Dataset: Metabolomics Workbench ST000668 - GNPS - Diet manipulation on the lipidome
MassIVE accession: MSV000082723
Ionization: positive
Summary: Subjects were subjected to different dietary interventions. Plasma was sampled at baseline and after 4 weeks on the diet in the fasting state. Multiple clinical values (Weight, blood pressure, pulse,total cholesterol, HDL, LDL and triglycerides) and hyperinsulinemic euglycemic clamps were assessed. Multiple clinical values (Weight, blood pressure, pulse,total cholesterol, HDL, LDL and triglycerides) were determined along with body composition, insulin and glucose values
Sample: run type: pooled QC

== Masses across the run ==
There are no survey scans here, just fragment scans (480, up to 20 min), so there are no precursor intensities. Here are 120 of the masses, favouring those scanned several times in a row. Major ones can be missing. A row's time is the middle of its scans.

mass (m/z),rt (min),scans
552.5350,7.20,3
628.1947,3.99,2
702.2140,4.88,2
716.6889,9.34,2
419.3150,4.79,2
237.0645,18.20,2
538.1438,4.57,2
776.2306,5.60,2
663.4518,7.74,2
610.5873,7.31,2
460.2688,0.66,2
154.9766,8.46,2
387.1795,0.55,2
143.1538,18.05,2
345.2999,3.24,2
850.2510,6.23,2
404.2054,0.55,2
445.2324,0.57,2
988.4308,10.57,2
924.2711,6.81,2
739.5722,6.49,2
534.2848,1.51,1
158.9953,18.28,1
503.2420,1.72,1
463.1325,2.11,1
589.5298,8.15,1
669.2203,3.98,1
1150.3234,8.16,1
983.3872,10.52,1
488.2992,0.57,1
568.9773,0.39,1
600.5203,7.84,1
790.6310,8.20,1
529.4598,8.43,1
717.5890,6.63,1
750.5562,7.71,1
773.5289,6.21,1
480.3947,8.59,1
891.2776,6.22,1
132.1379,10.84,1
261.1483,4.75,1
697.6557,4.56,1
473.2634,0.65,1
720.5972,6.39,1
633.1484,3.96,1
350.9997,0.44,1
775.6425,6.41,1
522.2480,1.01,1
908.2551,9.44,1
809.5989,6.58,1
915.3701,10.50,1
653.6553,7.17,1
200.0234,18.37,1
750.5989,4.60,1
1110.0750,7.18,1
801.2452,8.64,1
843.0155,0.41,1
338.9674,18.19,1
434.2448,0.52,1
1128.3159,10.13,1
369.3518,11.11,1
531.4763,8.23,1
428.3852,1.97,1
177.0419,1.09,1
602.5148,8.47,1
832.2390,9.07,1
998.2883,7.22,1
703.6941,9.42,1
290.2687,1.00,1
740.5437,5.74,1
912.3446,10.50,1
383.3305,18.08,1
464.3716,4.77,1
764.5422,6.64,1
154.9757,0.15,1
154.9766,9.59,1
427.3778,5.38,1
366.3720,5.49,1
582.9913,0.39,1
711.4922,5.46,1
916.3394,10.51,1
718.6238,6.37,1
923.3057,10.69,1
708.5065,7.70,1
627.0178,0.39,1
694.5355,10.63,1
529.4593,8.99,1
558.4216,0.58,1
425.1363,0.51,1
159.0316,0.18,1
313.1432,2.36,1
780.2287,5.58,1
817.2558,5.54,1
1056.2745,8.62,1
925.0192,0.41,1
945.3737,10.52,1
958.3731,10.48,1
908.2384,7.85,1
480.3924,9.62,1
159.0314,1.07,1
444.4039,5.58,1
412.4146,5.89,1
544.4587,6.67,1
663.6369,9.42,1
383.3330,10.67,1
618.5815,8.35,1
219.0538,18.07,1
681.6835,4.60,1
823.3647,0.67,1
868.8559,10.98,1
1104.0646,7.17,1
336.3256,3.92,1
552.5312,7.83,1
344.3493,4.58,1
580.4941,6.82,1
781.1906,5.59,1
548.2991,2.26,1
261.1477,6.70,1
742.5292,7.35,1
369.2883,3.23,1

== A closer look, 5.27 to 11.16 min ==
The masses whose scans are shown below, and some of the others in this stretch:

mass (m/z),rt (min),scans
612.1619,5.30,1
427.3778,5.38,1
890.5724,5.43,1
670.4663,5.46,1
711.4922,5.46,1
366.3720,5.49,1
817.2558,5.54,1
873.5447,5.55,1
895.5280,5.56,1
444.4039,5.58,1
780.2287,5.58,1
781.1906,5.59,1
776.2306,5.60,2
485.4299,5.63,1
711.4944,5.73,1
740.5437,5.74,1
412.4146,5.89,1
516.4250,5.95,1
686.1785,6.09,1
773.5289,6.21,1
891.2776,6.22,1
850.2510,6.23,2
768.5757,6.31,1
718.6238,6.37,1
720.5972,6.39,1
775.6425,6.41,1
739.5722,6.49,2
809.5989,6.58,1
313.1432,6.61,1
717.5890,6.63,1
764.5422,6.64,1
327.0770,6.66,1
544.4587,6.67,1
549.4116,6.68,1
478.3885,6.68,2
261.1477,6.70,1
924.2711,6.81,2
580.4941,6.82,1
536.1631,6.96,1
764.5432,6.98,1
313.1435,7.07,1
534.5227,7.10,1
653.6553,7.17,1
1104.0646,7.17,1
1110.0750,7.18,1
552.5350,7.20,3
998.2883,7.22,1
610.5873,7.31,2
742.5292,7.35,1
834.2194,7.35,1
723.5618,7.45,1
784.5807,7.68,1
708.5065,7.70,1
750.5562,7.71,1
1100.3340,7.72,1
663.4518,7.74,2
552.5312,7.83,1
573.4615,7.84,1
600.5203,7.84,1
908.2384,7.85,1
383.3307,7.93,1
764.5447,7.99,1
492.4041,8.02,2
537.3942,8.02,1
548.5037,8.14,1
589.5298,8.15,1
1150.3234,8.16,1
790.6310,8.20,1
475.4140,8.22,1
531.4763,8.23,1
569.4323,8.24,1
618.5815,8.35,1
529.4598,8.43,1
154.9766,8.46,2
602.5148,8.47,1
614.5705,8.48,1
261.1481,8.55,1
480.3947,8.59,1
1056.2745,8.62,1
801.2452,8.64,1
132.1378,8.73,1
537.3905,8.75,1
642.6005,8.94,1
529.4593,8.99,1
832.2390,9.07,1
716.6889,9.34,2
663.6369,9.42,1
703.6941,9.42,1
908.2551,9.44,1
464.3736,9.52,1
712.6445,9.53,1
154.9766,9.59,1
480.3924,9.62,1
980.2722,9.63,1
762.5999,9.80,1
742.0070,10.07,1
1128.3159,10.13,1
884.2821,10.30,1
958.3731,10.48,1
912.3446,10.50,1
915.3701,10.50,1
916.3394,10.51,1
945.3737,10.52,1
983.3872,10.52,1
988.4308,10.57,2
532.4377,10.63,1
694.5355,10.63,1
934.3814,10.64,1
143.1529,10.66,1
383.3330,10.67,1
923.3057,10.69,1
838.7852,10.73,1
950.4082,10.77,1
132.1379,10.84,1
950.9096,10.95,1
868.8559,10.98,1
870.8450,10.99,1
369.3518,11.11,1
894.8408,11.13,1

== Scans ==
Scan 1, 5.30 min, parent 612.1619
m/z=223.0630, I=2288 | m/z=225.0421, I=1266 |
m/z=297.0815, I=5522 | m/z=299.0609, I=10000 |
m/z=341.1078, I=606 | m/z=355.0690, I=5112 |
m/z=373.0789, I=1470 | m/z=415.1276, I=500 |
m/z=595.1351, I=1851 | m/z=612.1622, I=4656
Likely siloxane background ion. Estimated probability 0.95.

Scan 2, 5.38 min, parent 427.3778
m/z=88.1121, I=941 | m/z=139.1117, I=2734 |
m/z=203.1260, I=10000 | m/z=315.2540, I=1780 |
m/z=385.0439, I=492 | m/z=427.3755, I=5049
Ion C26H51O4+, likely [M+H]+ of C26H50O4; structure open. Estimated probability 0.83.
Assigned peaks: 139.1117 C9H15O+; 203.1260 C10H19O4+; 315.2540 C18H35O4+; 427.3755 C26H51O4+ (precursor)

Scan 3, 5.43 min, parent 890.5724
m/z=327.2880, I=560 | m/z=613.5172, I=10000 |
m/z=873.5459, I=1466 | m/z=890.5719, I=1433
Ion C46H85NO13P+, likely [M+NH4]+ of C46H81O13P; structure open. Estimated probability 0.99. Class: Glycerophospholipids.
Assigned peaks: 327.2880 C20H39O3+; 613.5172 C40H69O4+; 873.5459 C46H82O13P+; 890.5719 C46H85NO13P+ (precursor)

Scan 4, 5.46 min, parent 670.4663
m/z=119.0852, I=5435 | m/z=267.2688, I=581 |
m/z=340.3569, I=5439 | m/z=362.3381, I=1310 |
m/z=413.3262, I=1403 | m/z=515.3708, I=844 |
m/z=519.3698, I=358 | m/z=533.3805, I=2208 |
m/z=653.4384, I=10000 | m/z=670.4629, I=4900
Best ion formula, uncertain: C40H64NO7+. Estimated probability 0.87.
Assigned peaks: 119.0852 C9H11+; 267.2688 C18H35O+; 340.3569 C22H46NO+; 413.3262 C24H45O5+; 515.3708 C32H51O5+; 533.3805 C32H53O6+; 653.4384 C40H61O7+; 670.4629 C40H64NO7+ (precursor)

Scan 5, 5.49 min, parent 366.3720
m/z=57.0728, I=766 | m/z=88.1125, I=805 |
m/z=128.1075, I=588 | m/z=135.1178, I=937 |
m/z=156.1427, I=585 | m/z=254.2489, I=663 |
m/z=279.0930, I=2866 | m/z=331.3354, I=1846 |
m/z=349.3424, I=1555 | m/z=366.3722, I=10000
Ion formula C24H48NO+; adduct and structure open. This scan alone may not settle the call.

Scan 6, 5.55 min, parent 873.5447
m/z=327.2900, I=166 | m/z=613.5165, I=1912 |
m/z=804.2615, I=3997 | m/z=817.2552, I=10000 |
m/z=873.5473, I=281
Best ion formula, uncertain: C46H82O13P+. This scan alone may not settle the call. Much of the strong signal is not assigned to this ion.

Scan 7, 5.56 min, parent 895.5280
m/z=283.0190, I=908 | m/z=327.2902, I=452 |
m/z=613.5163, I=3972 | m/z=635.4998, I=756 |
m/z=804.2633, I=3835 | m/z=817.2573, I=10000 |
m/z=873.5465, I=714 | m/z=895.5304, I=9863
Best ion formula, uncertain: C46H81NaO13P+.

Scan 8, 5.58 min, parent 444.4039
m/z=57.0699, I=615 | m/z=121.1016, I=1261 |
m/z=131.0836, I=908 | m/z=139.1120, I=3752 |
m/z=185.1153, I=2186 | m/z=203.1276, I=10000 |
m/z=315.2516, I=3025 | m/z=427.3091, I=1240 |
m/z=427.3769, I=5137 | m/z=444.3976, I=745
Ion formula C26H54NO4+; adduct and structure open. Estimated probability 1.00. Class: Fatty Acyls.
Assigned peaks: 57.0699 C4H9+; 121.1016 C9H13+; 139.1120 C9H15O+; 203.1276 C10H19O4+; 315.2516 C18H35O4+; 427.3769 C26H51O4+

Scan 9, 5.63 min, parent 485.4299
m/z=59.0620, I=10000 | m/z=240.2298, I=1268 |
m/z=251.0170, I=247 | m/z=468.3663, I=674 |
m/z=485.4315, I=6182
Ion formula C28H57N2O4+; adduct and structure open. Another ion of the same compound would help confirm this. Much of the strong signal is not assigned to this ion.

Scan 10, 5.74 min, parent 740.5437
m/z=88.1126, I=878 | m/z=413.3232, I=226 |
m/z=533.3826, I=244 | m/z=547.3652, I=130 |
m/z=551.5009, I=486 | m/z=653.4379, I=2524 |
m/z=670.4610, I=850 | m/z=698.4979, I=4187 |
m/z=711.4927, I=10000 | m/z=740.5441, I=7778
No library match. No confident formula. Losses from the precursor: C3H6 to 698.4979. By mass alone: 88.1126 C5H14N+.

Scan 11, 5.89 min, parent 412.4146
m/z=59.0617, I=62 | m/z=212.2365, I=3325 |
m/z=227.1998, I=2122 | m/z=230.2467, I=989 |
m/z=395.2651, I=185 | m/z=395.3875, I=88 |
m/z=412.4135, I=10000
Ion C26H54NO2+, likely [M+H]+ of C26H53NO2; structure open. Estimated probability 1.00. Class: Fatty Acyls.
Candidates for C26H53NO2 [M+H]+, with the chance of each: CCCCCCCCCCCCNCCOC(=O)CCCCCCCCCCC (in silico), p=14%; not listed, p=86%
Assigned peaks: 212.2365 C14H30N+; 227.1998 C14H27O2+; 230.2467 C14H32NO+; 412.4135 C26H54NO2+ (precursor)

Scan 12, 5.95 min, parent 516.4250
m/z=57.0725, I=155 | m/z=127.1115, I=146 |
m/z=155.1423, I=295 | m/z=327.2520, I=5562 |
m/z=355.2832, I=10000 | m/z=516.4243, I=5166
Ion C29H58NO6+, likely [M+NH4]+ of C29H54O6; structure open. Estimated probability 0.99.
Assigned peaks: 327.2520 C19H35O4+; 355.2832 C21H39O4+; 516.4243 C29H58NO6+ (precursor)

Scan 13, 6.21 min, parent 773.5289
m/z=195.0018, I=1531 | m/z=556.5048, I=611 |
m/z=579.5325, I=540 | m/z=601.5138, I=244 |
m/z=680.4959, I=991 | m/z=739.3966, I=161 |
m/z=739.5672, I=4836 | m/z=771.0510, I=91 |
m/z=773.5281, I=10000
Best ion formula, uncertain: C40H79NaO10P+.

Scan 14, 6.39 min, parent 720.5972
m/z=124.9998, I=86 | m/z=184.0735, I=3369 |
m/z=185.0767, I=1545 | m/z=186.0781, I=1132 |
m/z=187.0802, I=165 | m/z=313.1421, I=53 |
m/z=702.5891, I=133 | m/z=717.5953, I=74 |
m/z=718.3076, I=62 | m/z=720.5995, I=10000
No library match. Ranked ion formulas (unconfirmed): C39H83N3O6P+ 0.42.

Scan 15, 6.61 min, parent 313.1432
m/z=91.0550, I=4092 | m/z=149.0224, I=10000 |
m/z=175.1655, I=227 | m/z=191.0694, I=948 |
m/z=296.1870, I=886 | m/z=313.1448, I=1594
Ion C19H21O4+, likely [M+H]+ of C19H20O4; structure open. Estimated probability 0.93. Class: Benzene and substituted derivatives.
Assigned peaks: 91.0550 C7H7+; 149.0224 C8H5O3+; 191.0694 C11H11O3+; 313.1448 C19H21O4+ (precursor)

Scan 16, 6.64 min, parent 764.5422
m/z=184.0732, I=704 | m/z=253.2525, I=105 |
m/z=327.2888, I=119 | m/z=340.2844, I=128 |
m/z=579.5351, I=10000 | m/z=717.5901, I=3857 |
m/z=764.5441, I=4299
Level 3: PS 34:0 | C40H78NO10P | [M+H]+.
Assigned peaks: 579.5351 C37H71O4+; 764.5441 C40H79NO10P+ (precursor)

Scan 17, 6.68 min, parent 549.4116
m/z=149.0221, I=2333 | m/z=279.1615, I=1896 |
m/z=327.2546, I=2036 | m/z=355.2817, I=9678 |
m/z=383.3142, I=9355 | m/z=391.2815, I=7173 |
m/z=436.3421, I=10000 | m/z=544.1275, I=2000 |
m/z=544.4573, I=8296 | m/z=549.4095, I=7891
Best ion formula, uncertain: C31H58NaO6+. Estimated probability 0.58.
Assigned peaks: 327.2546 C19H35O4+; 391.2815 C22H40NaO4+; 549.4095 C31H58NaO6+ (precursor)

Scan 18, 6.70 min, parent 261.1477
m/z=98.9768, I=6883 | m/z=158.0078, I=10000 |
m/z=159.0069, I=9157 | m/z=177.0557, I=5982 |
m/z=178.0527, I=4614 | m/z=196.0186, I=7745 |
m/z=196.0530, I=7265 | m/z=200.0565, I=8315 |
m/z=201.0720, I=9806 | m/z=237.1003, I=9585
Ion formula C16H21O3+; adduct and structure open. Another ion of the same compound would help confirm this.

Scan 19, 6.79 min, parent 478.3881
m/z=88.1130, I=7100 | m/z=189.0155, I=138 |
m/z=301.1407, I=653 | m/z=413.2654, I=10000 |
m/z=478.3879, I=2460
Best ion formula, uncertain: C29H52NO4+. This scan alone may not settle the call. Much of the strong signal is not assigned to this ion.

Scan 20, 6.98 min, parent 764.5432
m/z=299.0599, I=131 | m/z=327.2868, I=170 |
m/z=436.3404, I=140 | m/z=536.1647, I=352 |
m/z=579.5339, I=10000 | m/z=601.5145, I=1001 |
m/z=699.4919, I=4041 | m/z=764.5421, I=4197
Fragments are those of a phosphatidylserine. Mass fits PS 34:0, C40H78NO10P, as [M+H]+.
Assigned peaks: 579.5339 C37H71O4+; 699.4919 C39H72O8P+; 764.5421 C40H79NO10P+ (precursor)

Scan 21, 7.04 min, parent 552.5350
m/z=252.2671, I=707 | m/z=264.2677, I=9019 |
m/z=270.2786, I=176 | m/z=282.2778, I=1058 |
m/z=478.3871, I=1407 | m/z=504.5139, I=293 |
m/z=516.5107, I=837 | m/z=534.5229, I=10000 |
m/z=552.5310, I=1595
Level 3: Cer 18:1;O2/17:0 | C35H69NO3 | [M+H]+.
Assigned peaks: 252.2671 C17H34N+; 264.2677 C18H34N+; 282.2778 C18H36NO+; 516.5107 C35H66NO+; 534.5229 C35H68NO2+; 552.5310 C35H70NO3+ (precursor)

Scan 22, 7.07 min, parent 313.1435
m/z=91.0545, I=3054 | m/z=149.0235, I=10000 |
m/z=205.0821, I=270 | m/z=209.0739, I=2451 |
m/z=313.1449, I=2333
Ion C19H21O4+, likely [M+H]+ of C19H20O4; structure open. Estimated probability 0.96.
Assigned peaks: 91.0545 C7H7+; 149.0235 C8H5O3+; 313.1449 C19H21O4+ (precursor)

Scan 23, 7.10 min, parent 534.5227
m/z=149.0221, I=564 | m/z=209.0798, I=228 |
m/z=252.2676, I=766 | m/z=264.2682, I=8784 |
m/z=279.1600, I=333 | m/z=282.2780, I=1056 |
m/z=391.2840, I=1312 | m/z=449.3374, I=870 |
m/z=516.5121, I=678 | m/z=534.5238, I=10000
Ion formula C35H68NO2+; adduct and structure open. Estimated probability 1.00. Class: Sphingolipids.
Assigned peaks: 252.2676 C17H34N+; 264.2682 C18H34N+; 282.2780 C18H36NO+; 516.5121 C35H66NO+; 534.5238 C35H68NO2+ (precursor)

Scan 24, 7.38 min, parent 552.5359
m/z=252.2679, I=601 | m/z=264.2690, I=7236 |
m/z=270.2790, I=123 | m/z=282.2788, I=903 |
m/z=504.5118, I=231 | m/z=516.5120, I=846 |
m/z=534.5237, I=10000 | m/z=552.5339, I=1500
Lipid: Cer 18:1;O2/17:0 (C35H69NO3, [M+H]+).
Assigned peaks: 252.2679 C17H34N+; 264.2690 C18H34N+; 282.2788 C18H36NO+; 516.5120 C35H66NO+; 534.5237 C35H68NO2+; 552.5339 C35H70NO3+ (precursor)

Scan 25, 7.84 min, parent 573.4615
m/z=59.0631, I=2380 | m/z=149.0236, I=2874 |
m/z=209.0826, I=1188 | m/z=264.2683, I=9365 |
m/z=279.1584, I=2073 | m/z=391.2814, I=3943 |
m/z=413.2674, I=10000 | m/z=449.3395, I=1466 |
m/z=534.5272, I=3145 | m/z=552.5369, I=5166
Ion formula C35H66KO3+; adduct and structure open. Another ion of the same compound would help confirm this. Much of the strong signal is not assigned to this ion.

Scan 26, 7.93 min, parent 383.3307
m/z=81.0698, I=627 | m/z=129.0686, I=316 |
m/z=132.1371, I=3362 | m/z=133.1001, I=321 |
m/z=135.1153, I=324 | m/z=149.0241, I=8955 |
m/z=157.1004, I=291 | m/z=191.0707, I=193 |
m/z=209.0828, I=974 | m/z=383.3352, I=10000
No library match. No confident formula. By mass alone: 132.1371 C7H18NO+, 81.0698 C6H9+.

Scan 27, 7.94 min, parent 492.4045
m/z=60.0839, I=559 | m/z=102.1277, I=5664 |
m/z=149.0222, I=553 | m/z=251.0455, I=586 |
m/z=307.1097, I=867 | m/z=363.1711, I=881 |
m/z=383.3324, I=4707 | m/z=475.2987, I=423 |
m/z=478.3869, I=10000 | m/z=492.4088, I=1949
Ion formula C30H54NO4+; adduct and structure open. Estimated probability 0.92.
Assigned peaks: 149.0222 C8H5O3+; 383.3324 C27H43O+; 478.3869 C29H52NO4+; 492.4088 C30H54NO4+ (precursor)

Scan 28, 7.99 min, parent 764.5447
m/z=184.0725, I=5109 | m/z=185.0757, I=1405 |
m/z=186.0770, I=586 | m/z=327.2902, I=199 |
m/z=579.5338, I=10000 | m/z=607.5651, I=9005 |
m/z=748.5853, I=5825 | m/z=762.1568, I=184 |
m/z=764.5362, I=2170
[M+H]+ of PS 34:0, C40H78NO10P (rule-based lipid annotation). Only the total of carbons and double bonds is known.
Assigned peaks: 579.5338 C37H71O4+; 607.5651 C39H75O4+; 764.5362 C40H79NO10P+ (precursor)

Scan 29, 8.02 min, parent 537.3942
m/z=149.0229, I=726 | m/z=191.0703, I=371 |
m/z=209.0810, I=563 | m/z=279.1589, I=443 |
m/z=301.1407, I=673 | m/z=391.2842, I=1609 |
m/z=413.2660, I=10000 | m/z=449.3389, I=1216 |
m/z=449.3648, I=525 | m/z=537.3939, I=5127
Best ion formula, uncertain: C35H53O4+. This scan alone may not settle the call. Estimated probability 0.75.
Assigned peaks: 149.0229 C8H5O3+; 209.0810 C11H13O4+; 279.1589 C16H23O4+; 301.1407 C18H21O4+; 391.2842 C24H39O4+; 413.2660 C26H37O4+; 449.3389 C31H45O2+; 449.3648 C28H49O4+; 537.3939 C35H53O4+ (precursor)

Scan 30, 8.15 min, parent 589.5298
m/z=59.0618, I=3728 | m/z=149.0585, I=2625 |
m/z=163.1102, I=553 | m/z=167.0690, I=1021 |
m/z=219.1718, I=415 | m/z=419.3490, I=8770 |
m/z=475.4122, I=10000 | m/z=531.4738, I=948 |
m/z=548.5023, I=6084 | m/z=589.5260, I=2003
Ion formula C37H69N2O3+; adduct and structure open. Another ion of the same compound would help confirm this. Estimated probability 0.94.
Assigned peaks: 149.0585 C9H9O2+; 163.1102 C11H15O+; 167.0690 C9H11O3+; 219.1718 C10H23N2O3+; 419.3490 C27H47O3+; 475.4122 C31H55O3+; 531.4738 C35H63O3+; 548.5023 C35H66NO3+; 589.5260 C37H69N2O3+ (precursor)

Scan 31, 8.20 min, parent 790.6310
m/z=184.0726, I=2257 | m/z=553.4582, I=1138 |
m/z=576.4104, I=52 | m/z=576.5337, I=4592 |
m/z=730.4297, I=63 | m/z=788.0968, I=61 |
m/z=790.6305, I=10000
Ion formula C44H89NO8P+; adduct and structure open. Estimated probability 0.95. Class: Glycerophospholipids.
Assigned peaks: 184.0726 C5H15NO4P+; 553.4582 C30H66O6P+; 576.5337 C37H70NO3+; 790.6305 C44H89NO8P+ (precursor)

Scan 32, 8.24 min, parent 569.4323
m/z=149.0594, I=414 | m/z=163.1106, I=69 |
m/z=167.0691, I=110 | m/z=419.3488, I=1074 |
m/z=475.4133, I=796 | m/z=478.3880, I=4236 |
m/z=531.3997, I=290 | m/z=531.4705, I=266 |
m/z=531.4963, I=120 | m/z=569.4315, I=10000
Best ion formula, uncertain: C35H62KO3+. Another ion of the same compound would help confirm this.

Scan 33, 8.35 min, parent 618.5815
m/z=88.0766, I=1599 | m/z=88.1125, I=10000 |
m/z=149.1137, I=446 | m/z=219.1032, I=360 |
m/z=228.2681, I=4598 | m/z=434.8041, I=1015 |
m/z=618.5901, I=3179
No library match. Ranked ion formulas (unconfirmed): C40H76NO3+ 0.78. Under C40H76NO3+: assigned product ions: 228.2681 C15H34N+, 88.1125 C5H14N+, 88.0766 C4H10NO+.

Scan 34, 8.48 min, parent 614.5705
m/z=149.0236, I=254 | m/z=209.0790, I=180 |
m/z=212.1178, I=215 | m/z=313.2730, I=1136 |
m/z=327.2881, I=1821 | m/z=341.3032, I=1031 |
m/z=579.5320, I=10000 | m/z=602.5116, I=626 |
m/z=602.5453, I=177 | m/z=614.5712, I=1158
Best ion formula, uncertain: C37H76NO5+.
Assigned peaks: 313.2730 C19H37O3+; 327.2881 C20H39O3+; 341.3032 C21H41O3+; 579.5320 C37H71O4+; 614.5712 C37H76NO5+ (precursor)

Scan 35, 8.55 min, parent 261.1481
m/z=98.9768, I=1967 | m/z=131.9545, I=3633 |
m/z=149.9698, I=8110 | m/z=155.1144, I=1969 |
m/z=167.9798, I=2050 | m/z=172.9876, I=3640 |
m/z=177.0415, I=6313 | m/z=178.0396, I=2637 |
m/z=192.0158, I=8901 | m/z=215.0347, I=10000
Best ion formula, uncertain: C16H21O3+. Another ion of the same compound would help confirm this. Much of the strong signal is not assigned to this ion.

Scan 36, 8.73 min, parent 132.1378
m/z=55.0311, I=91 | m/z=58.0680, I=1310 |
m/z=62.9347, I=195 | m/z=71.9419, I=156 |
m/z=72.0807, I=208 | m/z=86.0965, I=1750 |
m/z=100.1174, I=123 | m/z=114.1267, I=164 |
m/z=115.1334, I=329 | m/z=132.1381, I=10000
Ion C7H18NO+, likely [M+H]+ of C7H17NO; structure open. Estimated probability 0.88.
Assigned peaks: 72.0807 C4H10N+; 86.0965 C5H12N+; 114.1267 C7H16N+; 132.1381 C7H18NO+ (precursor)

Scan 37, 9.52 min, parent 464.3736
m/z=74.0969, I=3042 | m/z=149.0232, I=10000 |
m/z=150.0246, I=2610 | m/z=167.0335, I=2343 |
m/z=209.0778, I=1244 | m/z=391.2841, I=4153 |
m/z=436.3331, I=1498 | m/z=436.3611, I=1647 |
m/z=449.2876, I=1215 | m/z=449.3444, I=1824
Best ion formula, uncertain: C28H50NO4+. This scan alone may not settle the call. Estimated probability 0.82.
Assigned peaks: 74.0969 C4H12N+; 149.0232 C8H5O3+; 167.0335 C8H7O4+; 391.2841 C24H39O4+

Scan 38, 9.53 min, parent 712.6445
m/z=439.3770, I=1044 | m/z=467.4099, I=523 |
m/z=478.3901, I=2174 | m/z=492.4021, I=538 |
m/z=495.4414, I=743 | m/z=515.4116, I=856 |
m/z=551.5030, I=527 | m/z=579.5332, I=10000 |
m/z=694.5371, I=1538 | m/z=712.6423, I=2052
Best ion formula, uncertain: C43H86NO6+.
Assigned peaks: 439.3770 C27H51O4+; 467.4099 C29H55O4+; 495.4414 C31H59O4+; 551.5030 C35H67O4+; 579.5332 C37H71O4+; 712.6423 C43H86NO6+ (precursor)

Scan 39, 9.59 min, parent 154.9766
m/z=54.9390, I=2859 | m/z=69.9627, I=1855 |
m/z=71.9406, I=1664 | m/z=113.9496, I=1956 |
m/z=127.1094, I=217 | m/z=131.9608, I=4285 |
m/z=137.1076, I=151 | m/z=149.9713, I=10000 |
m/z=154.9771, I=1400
Likely inorganic or metal-containing ion. Estimated probability 0.80.

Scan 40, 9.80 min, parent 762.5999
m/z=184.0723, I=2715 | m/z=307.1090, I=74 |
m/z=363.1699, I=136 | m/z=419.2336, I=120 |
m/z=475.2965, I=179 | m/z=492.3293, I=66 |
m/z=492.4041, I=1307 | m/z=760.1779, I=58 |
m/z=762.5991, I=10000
Fragments are those of a phosphatidylcholine. Mass fits PC 34:0, C42H84NO8P, as [M+H]+. Only the total of carbons and double bonds is known.
Assigned peaks: 184.0723 C5H15NO4P+; 363.1699 C20H28O4P+; 762.5991 C42H85NO8P+ (precursor)

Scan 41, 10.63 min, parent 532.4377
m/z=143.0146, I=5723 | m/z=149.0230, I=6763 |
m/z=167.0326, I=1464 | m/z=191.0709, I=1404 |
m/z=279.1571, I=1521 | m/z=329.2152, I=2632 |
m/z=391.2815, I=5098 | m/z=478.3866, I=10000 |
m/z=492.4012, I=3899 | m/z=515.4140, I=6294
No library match. Ranked ion formulas (unconfirmed): C30H62NO4S+ 0.16. Losses from the precursor: NH3 to 515.4140.

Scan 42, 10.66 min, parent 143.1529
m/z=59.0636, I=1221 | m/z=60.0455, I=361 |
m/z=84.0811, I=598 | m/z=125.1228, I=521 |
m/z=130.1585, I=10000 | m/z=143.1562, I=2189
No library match. No confident formula. By mass alone: 84.0811 C5H10N+.

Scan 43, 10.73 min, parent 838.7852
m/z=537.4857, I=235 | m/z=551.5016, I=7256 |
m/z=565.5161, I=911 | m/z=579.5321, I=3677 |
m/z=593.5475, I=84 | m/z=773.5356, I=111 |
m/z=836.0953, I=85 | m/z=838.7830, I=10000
[M+NH4]+ of TG 49:0, C52H100O6 (rule-based lipid annotation).
Assigned peaks: 551.5016 C35H67O4+; 565.5161 C36H69O4+; 579.5321 C37H71O4+; 838.7830 C52H104NO6+ (precursor)

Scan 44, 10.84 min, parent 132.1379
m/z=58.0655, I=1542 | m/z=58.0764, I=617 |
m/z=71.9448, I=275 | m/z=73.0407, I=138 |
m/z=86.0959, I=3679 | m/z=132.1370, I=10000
Ion formula C7H18NO+; adduct and structure open. Estimated probability 0.99.
Assigned peaks: 58.0655 C3H8N+; 86.0959 C5H12N+; 132.1370 C7H18NO+ (precursor)

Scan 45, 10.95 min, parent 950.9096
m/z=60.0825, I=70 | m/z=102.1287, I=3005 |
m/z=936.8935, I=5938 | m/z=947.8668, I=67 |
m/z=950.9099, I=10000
Ion formula C60H120NO6+; adduct and structure open. Estimated probability 0.93.
Assigned peaks: 936.8935 C59H118NO6+; 950.9099 C60H120NO6+ (precursor)

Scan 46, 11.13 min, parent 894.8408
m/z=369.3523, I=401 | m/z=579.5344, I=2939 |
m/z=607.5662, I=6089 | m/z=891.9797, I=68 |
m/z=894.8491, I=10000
Ion C56H112NO6+, likely [M+NH4]+ of C56H108O6; structure open. Estimated probability 1.00.
Assigned peaks: 369.3523 C27H45+; 579.5344 C37H71O4+; 607.5662 C39H75O4+; 894.8491 C56H112NO6+ (precursor)

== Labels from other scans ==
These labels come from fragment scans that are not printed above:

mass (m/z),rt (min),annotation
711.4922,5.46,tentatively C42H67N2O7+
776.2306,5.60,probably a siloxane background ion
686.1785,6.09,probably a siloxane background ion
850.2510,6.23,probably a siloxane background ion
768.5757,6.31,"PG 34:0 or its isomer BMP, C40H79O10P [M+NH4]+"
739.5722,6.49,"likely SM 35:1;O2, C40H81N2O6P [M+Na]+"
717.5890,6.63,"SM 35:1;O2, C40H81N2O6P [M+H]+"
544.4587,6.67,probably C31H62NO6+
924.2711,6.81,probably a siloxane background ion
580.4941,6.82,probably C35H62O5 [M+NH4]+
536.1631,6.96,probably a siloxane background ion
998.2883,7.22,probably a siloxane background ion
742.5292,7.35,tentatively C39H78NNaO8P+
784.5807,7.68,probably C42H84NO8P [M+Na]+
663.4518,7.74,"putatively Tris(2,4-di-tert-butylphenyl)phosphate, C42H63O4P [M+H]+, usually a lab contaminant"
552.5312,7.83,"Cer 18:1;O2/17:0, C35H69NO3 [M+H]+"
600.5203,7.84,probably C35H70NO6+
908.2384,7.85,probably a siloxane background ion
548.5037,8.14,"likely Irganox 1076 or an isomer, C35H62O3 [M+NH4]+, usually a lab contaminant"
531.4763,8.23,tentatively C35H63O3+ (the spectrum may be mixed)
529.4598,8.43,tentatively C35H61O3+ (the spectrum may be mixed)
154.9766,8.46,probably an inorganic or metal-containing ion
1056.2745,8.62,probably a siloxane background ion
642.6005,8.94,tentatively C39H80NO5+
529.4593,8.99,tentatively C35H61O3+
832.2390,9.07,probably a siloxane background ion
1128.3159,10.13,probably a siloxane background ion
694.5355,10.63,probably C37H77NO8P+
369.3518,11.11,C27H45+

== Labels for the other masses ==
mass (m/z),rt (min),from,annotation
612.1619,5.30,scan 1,probably a siloxane background ion
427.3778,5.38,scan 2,probably C26H50O4 [M+H]+
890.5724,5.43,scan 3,probably C46H81O13P [M+NH4]+
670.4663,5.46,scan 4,tentatively C40H64NO7+
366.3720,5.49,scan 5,probably C24H48NO+
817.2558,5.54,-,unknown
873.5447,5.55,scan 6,tentatively C46H82O13P+ (the spectrum may be mixed)
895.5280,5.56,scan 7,tentatively C46H81NaO13P+
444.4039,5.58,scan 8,C26H54NO4+
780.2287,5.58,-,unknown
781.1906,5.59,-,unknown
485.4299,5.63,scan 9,probably C28H57N2O4+ (the spectrum may be mixed)
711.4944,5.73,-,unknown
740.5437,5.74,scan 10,unknown
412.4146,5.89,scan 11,probably C26H53NO2 [M+H]+
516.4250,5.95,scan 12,probably C29H54O6 [M+NH4]+
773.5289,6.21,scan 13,tentatively C40H79NaO10P+
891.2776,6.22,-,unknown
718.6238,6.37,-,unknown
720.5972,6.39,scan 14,unknown
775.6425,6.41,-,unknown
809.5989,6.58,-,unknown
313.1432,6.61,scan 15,probably C19H20O4 [M+H]+
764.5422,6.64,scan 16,"PS 34:0, C40H78NO10P [M+H]+"
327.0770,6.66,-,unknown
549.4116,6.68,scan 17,tentatively C31H58NaO6+
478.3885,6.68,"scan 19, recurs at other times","tentatively C29H52NO4+ (the spectrum may be mixed) (perhaps background, or a peak's tail)"
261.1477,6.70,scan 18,probably C16H21O3+
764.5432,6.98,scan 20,"PS 34:0, C40H78NO10P [M+H]+"
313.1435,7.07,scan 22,probably C19H20O4 [M+H]+
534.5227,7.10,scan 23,C35H68NO2+
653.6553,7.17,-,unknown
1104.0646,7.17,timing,probably [2M+H]+ of the molecule that gives 552.5350 (Cer 18:1;O2/17:0)
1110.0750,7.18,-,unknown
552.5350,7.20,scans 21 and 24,"Cer 18:1;O2/17:0, C35H69NO3 [M+H]+"
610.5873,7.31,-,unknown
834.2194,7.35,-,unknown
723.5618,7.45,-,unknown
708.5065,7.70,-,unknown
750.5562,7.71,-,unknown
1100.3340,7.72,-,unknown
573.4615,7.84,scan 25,probably C35H66KO3+ (the spectrum may be mixed)
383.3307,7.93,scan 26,unknown
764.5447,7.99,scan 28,"PS 34:0, C40H78NO10P [M+H]+"
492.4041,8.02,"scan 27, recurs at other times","C30H54NO4+ (perhaps background, or a peak's tail)"
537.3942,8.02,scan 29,tentatively C35H53O4+
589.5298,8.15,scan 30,probably C37H69N2O3+
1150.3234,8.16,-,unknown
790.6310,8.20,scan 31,C44H89NO8P+
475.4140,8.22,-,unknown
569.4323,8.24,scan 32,tentatively C35H62KO3+
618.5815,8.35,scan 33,unknown
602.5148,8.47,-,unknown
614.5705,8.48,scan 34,tentatively C37H76NO5+
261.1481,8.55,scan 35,tentatively C16H21O3+ (the spectrum may be mixed)
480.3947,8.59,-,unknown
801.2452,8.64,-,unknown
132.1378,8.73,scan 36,probably C7H17NO [M+H]+
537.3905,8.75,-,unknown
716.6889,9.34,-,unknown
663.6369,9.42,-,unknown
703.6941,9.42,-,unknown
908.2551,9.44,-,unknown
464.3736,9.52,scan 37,tentatively C28H50NO4+
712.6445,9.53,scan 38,tentatively C43H86NO6+
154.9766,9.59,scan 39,probably an inorganic or metal-containing ion
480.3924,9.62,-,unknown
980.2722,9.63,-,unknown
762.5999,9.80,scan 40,"PC 34:0, C42H84NO8P [M+H]+"
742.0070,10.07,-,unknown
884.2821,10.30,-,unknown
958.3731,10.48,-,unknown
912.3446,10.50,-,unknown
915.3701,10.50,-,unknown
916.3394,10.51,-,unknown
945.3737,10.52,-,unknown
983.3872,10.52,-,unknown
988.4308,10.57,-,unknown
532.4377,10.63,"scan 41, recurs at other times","unknown (perhaps background, or a peak's tail)"
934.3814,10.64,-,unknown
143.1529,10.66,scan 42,unknown
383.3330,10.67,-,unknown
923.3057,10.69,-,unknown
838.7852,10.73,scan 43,"TG 49:0, C52H100O6 [M+NH4]+"
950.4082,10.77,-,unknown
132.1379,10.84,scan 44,C7H18NO+
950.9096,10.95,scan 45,C60H120NO6+
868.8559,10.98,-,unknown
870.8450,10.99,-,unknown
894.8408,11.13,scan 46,probably C56H108O6 [M+NH4]+

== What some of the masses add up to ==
- At 7.20 min, 2 masses probably come from one molecule, Cer 18:1;O2/17:0 (C35H69NO3): 552.5350 [M+H]+ and 1104.0646 [2M+H]+.